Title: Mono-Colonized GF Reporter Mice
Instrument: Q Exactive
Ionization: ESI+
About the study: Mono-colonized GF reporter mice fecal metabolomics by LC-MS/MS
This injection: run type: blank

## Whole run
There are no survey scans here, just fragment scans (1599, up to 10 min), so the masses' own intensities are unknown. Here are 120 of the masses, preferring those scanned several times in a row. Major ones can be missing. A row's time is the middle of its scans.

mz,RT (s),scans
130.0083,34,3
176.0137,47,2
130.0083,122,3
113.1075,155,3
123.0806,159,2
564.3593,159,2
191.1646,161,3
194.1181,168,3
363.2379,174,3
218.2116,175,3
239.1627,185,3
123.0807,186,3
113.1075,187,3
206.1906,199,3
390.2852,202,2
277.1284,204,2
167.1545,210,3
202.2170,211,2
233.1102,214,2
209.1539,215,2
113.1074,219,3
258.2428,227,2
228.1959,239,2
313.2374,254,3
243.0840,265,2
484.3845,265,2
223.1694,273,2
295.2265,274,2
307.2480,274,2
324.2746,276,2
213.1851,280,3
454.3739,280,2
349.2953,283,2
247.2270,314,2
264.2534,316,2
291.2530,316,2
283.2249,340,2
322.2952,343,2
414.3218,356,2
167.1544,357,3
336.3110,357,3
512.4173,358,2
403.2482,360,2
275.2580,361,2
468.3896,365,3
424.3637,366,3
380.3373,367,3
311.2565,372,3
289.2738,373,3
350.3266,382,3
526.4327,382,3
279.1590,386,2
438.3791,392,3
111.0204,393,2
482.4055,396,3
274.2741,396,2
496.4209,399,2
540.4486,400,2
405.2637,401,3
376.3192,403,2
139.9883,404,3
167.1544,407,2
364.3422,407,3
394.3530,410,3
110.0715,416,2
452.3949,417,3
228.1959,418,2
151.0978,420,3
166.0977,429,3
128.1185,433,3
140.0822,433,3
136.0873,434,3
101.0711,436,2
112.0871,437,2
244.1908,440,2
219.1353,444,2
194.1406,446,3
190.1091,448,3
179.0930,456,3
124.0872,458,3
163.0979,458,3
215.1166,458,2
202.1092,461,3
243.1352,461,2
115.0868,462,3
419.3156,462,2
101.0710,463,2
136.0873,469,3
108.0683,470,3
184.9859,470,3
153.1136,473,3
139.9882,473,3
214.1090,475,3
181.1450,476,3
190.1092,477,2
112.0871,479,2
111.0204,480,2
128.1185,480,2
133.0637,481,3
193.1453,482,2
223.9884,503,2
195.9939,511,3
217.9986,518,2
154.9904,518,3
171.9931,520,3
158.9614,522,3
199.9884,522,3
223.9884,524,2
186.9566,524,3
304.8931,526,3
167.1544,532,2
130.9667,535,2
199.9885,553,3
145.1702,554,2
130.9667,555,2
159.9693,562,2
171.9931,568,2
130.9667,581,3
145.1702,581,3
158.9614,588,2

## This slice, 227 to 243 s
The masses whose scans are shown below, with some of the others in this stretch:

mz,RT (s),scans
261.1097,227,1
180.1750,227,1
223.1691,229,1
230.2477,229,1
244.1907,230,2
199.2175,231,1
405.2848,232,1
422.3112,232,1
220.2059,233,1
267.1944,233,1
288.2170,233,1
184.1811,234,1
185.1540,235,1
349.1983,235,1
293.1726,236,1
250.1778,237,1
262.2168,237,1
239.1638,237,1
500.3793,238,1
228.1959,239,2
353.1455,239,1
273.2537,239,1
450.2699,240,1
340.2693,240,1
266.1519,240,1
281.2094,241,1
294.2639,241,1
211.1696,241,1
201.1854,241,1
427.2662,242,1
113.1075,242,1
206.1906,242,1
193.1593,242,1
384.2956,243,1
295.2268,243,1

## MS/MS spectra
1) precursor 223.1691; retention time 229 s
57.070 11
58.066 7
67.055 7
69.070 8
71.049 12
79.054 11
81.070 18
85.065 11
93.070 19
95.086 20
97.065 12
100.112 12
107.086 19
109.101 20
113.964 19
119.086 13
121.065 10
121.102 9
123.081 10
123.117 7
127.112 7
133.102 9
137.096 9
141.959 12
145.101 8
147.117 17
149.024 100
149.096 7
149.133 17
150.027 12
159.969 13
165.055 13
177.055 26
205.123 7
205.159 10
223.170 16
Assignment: Composition C14H23O2+; not identified further.

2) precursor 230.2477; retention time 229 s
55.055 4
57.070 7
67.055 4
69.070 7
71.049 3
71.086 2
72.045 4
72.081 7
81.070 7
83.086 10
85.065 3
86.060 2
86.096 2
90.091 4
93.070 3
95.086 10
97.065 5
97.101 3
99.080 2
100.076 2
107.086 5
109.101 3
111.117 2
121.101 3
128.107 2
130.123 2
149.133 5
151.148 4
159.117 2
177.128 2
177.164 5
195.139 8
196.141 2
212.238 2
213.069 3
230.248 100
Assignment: C14H32NO+; most likely C14H31NO as [M+H]+. No structure assigned. (p = 0.70).
Fragment ions:
  55.055 C4H7+
  57.070 C4H9+ (C10H23NO lost)
  67.055 C5H7+
  69.070 C5H9+
  71.049 C4H7O+
  71.086 C5H11+ (C9H21NO lost)
  72.081 C4H10N+ (C10H22O lost)
  81.070 C6H9+
  83.086 C6H11+
  85.065 C5H9O+
  86.096 C5H12N+ (C9H20O lost)
  90.091 C4H12NO+ (C10H20 lost)
  95.086 C7H11+
  97.101 C7H13+
  99.080 C6H11O+
  109.101 C8H13+
  111.117 C8H15+
  130.123 C7H16NO+ (C7H16 lost)
  212.238 C14H30N+ (H2O lost)
  230.248 C14H32NO+ precursor

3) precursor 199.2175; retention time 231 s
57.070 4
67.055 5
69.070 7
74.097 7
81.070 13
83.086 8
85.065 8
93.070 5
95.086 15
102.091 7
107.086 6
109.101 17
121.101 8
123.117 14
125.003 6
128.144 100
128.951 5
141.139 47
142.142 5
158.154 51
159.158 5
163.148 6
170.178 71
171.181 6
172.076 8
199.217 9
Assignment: Low-mass fragments fit 141.139 C8H17N2+, 128.144 C8H18N+, 83.086 C6H11+, 74.097 C4H12N+, 69.070 C5H9+.

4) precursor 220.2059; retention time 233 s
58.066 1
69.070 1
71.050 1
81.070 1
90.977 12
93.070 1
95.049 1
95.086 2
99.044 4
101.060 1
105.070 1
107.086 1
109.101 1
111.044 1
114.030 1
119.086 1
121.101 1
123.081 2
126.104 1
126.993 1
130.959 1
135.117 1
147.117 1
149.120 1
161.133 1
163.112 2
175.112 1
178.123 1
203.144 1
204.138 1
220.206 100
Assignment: Best ion formula, uncertain: C15H26N+.

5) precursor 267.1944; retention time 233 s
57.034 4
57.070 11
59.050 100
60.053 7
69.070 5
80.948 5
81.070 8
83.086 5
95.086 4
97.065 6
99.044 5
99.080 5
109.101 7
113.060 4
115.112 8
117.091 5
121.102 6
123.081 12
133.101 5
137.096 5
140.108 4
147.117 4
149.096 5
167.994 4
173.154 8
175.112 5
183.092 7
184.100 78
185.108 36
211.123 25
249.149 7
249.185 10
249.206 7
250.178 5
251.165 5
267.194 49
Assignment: Low-mass fragments fit 173.154 C10H21O2+, 123.081 C8H11O+, 121.102 C9H13+, 117.091 C6H13O2+, 115.112 C7H15O+, 109.101 C8H13+, 99.044 C5H7O2+, 97.065 C6H9O+, 83.086 C6H11+, 81.070 C6H9+, 59.050 C3H7O+, 57.070 C4H9+.

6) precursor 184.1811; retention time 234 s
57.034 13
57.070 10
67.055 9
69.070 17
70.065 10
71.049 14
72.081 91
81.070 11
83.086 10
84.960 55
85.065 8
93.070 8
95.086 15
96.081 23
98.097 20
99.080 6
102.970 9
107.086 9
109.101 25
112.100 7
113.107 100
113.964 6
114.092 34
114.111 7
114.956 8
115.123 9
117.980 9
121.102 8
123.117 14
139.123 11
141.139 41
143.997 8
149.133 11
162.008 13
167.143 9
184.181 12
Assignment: Best ion formula, uncertain: C10H22N3+. This ion alone may not settle the call. (p = 0.85).
Fragment ions:
  57.070 C4H9+ (C6H13N3 lost)
  67.055 C5H7+ (C5H15N3 lost)
  69.070 C5H9+ (C5H13N3 lost)
  70.065 C4H8N+ (C6H14N2 lost)
  72.081 C4H10N+ (C6H12N2 lost)
  81.070 C6H9+ (C4H13N3 lost)
  83.086 C6H11+ (C4H11N3 lost)
  93.070 C7H9+
  95.086 C7H11+ (C3H11N3 lost)
  96.081 C6H10N+ (C4H12N2 lost)
  98.097 C6H12N+ (C4H10N2 lost)
  109.101 C8H13+ (C2H9N3 lost)
  113.107 C6H13N2+ (C4H9N lost)
  115.123 C6H15N2+ (C4H7N lost)
  123.117 C9H15+ (CH7N3 lost)
  139.123 C8H15N2+ (C2H7N lost)
  141.139 C8H17N2+ (C2H5N lost)
  184.181 C10H22N3+ precursor

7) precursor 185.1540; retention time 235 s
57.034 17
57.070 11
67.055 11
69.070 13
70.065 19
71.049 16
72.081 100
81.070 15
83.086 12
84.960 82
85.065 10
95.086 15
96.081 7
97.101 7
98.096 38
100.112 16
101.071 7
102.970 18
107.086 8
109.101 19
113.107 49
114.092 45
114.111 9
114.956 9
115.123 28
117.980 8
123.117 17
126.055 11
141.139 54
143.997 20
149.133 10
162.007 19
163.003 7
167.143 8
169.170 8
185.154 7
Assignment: Low-mass fragments fit 167.143 C11H19O+, 141.139 C8H17N2+, 123.117 C9H15+, 115.123 C6H15N2+, 114.092 C6H12NO+, 113.107 C6H13N2+, 109.101 C8H13+, 97.101 C7H13+, 95.086 C7H11+, 85.065 C5H9O+, 83.086 C6H11+, 81.070 C6H9+, 71.049 C4H7O+, 69.070 C5H9+, 67.055 C5H7+, 57.070 C4H9+, 57.034 C3H5O+.

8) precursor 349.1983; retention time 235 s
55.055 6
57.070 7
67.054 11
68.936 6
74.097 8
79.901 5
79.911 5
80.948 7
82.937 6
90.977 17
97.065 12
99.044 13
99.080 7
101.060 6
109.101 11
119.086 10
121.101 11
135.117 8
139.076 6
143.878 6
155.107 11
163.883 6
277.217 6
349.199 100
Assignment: Best ion formula, uncertain: C18H30NaO5+. This ion alone may not settle the call. (p = 0.75).
Fragment ions:
  55.055 C4H7+
  57.070 C4H9+
  67.054 C5H7+
  97.065 C6H9O+
  99.044 C5H7O2+
  99.080 C6H11O+
  101.060 C5H9O2+
  109.101 C8H13+
  119.086 C9H11+
  121.101 C9H13+
  135.117 C10H15+
  139.076 C8H11O2+
  155.107 C9H15O2+ (C9H15NaO3 lost)
  349.199 C18H30NaO5+ precursor

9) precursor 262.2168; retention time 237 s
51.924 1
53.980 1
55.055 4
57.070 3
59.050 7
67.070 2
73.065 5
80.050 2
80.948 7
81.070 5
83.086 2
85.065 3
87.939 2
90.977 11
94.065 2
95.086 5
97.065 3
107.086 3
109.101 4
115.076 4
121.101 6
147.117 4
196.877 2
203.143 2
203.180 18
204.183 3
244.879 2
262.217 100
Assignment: Best ion formula, uncertain: C17H28NO+. (p = 0.63).
Fragment ions:
  55.055 C4H7+
  57.070 C4H9+
  59.050 C3H7O+
  73.065 C4H9O+ (C13H19N lost)
  80.050 C5H6N+ (C12H22O lost)
  81.070 C6H9+ (C11H19NO lost)
  83.086 C6H11+ (C11H17NO lost)
  85.065 C5H9O+ (C12H19N lost)
  94.065 C6H8N+ (C11H20O lost)
  95.086 C7H11+ (C10H17NO lost)
  97.065 C6H9O+ (C11H19N lost)
  107.086 C8H11+ (C9H17NO lost)
  109.101 C8H13+ (C9H15NO lost)
  121.101 C9H13+ (C8H15NO lost)
  147.117 C11H15+ (C6H13NO lost)
  203.143 C14H19O+ (C3H9N lost)
  203.180 C15H23+ (C2H5NO lost)
  262.217 C17H28NO+ precursor

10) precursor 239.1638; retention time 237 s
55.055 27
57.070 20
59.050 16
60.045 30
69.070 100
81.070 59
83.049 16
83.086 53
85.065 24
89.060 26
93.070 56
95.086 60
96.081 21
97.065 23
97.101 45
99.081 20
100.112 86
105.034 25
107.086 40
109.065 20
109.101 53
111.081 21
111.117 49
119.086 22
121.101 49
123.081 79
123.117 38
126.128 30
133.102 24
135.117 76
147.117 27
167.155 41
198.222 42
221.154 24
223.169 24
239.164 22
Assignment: Precursor loses H2O to 221.154. Low-mass fragments fit 167.155 C10H19N2+, 147.117 C11H15+, 135.117 C10H15+, 133.102 C10H13+, 123.117 C9H15+, 123.081 C8H11O+, 121.101 C9H13+, 119.086 C9H11+, 111.117 C8H15+, 111.081 C7H11O+, 109.101 C8H13+, 109.065 C7H9O+, 107.086 C8H11+, 100.112 C6H14N+, 99.081 C6H11O+, 97.101 C7H13+, 97.065 C6H9O+, 95.086 C7H11+, 93.070 C7H9+, 89.060 C4H9O2+, 85.065 C5H9O+, 83.086 C6H11+, 83.049 C5H7O+, 81.070 C6H9+, 69.070 C5H9+, 60.045 C2H6NO+, 59.050 C3H7O+, 57.070 C4H9+, 55.055 C4H7+. Possible markers: 89.060 (polyethylene glycol unit).

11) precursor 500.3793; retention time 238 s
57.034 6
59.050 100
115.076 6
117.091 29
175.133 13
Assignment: [M+NH4]+ of C24H50O9, probably PPG (8), CC(O)COC(C)COC(C)COC(C)COC(C)COC(C)COC(C)COC(C)CO. (p = 0.72). Likely class: Organooxygen compounds.
Ranked candidates for C24H50O9 [M+NH4]+:
  PPG (8), CC(O)COC(C)COC(C)COC(C)COC(C)COC(C)COC(C)COC(C)CO (0.72)
  CC(O)COC(C)COC(C)COC(C)COCC(C)OCC(C)OCC(C)OCC(C)O (0.06)
  something else (0.22)
Fragment ions:
  57.034 C3H5O+
  59.050 C3H7O+
  115.076 C6H11O2+
  117.091 C6H13O2+
  175.133 C9H19O3+

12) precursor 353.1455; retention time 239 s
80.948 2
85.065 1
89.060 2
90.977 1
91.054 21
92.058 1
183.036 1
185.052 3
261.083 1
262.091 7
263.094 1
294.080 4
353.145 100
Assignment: [M]+ of C25H22P, probably Benzyltriphenylphosphonium, c1ccc(C[P+](c2ccccc2)(c2ccccc2)c2ccccc2)cc1.

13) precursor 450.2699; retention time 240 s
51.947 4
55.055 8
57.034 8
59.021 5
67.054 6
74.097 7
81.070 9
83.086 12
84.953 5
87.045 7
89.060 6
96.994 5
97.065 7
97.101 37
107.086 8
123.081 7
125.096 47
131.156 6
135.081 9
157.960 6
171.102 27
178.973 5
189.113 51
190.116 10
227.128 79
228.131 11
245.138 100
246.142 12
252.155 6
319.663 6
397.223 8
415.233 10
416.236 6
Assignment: Best ion formula, uncertain: C21H40NO9+.
Fragment ions:
  55.055 C4H7+
  57.034 C3H5O+
  67.054 C5H7+
  81.070 C6H9+
  83.086 C6H11+
  87.045 C4H7O2+
  89.060 C4H9O2+
  97.065 C6H9O+
  97.101 C7H13+
  107.086 C8H11+
  123.081 C8H11O+
  125.096 C8H13O+
  135.081 C9H11O+
  171.102 C9H15O3+
  189.113 C9H17O4+
  227.128 C12H19O4+
  245.138 C12H21O5+
  397.223 C21H33O7+ (2 H2O + NH3 lost)
  415.233 C21H35O8+ (H2O + NH3 lost)

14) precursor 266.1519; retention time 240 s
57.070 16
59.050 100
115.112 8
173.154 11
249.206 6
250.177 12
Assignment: Best ion formula, uncertain: C13H25KNO2+. This ion alone may not settle the call. (p = 0.80).
Fragment ions:
  57.070 C4H9+
  59.050 C3H7O+
  115.112 C7H15O+ (C6H10KNO lost)
  173.154 C10H21O2+ (C3H4KN lost)

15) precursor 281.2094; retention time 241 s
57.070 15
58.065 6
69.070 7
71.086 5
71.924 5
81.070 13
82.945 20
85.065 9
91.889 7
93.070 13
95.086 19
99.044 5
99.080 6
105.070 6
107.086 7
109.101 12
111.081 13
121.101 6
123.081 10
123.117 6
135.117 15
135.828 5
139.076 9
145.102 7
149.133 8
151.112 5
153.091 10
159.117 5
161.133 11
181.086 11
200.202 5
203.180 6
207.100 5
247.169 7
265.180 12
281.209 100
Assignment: Low-mass fragments fit 161.133 C12H17+, 149.133 C11H17+, 139.076 C8H11O2+, 123.081 C8H11O+, 121.101 C9H13+, 111.081 C7H11O+, 109.101 C8H13+, 107.086 C8H11+, 105.070 C8H9+, 99.080 C6H11O+, 99.044 C5H7O2+, 95.086 C7H11+, 93.070 C7H9+, 85.065 C5H9O+, 81.070 C6H9+, 71.086 C5H11+, 69.070 C5H9+, 58.065 C3H8N+.

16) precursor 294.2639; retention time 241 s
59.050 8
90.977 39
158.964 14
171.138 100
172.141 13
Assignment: Low-mass fragments fit 59.050 C3H7O+.

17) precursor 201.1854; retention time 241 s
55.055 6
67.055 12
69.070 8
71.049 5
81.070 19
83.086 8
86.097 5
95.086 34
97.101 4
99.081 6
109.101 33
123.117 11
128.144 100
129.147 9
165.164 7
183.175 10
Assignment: C12H25O2+; most likely C12H24O2 as [M+H]+. No structure assigned. (p = 0.84).
Ranked candidates for C12H24O2 [M+H]+:
  dodec-6-ene-1,12-diol, OCCCCCC=CCCCCCO (0.13)
  something else (0.87)
Fragment ions:
  55.055 C4H7+ (C8H18O2 lost)
  67.055 C5H7+
  69.070 C5H9+ (C7H16O2 lost)
  71.049 C4H7O+ (C8H18O lost)
  81.070 C6H9+
  83.086 C6H11+ (C6H14O2 lost)
  95.086 C7H11+
  97.101 C7H13+ (C5H12O2 lost)
  99.081 C6H11O+ (C6H14O lost)
  109.101 C8H13+
  123.117 C9H15+
  165.164 C12H21+ (2 H2O lost)
  183.175 C12H23O+ (H2O lost)

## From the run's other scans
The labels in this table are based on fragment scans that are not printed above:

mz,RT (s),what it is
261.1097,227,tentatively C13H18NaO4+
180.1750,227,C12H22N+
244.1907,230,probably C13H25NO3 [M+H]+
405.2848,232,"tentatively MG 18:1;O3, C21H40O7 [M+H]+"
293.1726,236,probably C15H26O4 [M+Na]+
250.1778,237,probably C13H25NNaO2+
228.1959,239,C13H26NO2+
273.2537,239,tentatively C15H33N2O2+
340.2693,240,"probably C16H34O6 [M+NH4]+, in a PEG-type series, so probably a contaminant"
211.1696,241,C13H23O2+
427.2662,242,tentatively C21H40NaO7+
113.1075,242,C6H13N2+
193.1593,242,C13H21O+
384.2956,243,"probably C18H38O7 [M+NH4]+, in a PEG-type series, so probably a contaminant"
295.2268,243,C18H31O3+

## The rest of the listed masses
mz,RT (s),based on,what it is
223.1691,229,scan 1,probably C14H23O2+
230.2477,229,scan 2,probably C14H31NO [M+H]+
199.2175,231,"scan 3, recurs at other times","not assigned (perhaps background, or a peak's tail)"
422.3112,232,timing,probably [M+NH4]+ of the molecule that gives 405.2848 (tentatively MG 18:1;O3)
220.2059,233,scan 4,tentatively C15H26N+
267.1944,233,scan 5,not assigned
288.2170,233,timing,probably [M+NH4]+ of the molecule that gives 293.1726 (C15H26O4)
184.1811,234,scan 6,tentatively C10H22N3+
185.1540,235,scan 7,not assigned
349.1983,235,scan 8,tentatively C18H30NaO5+
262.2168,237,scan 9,tentatively C17H28NO+
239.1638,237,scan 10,not assigned
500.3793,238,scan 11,"likely PPG (8), C24H50O9 [M+NH4]+, usually a lab contaminant"
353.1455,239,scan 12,"likely Benzyltriphenylphosphonium, C25H22P [M]+, usually a lab contaminant"
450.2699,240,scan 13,tentatively C21H40NO9+
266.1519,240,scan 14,tentatively C13H25KNO2+
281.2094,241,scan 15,not assigned
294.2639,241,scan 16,not assigned
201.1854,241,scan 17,probably C12H24O2 [M+H]+
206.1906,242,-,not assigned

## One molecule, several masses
- At 232 s, 2 masses probably come from one molecule, tentatively MG 18:1;O3 (C21H40O7): 405.2848 [M+H]+ and 422.3112 [M+NH4]+.
- At 236 s, 2 masses probably come from one molecule, C15H26O4: 293.1726 [M+Na]+ and 288.2170 [M+NH4]+.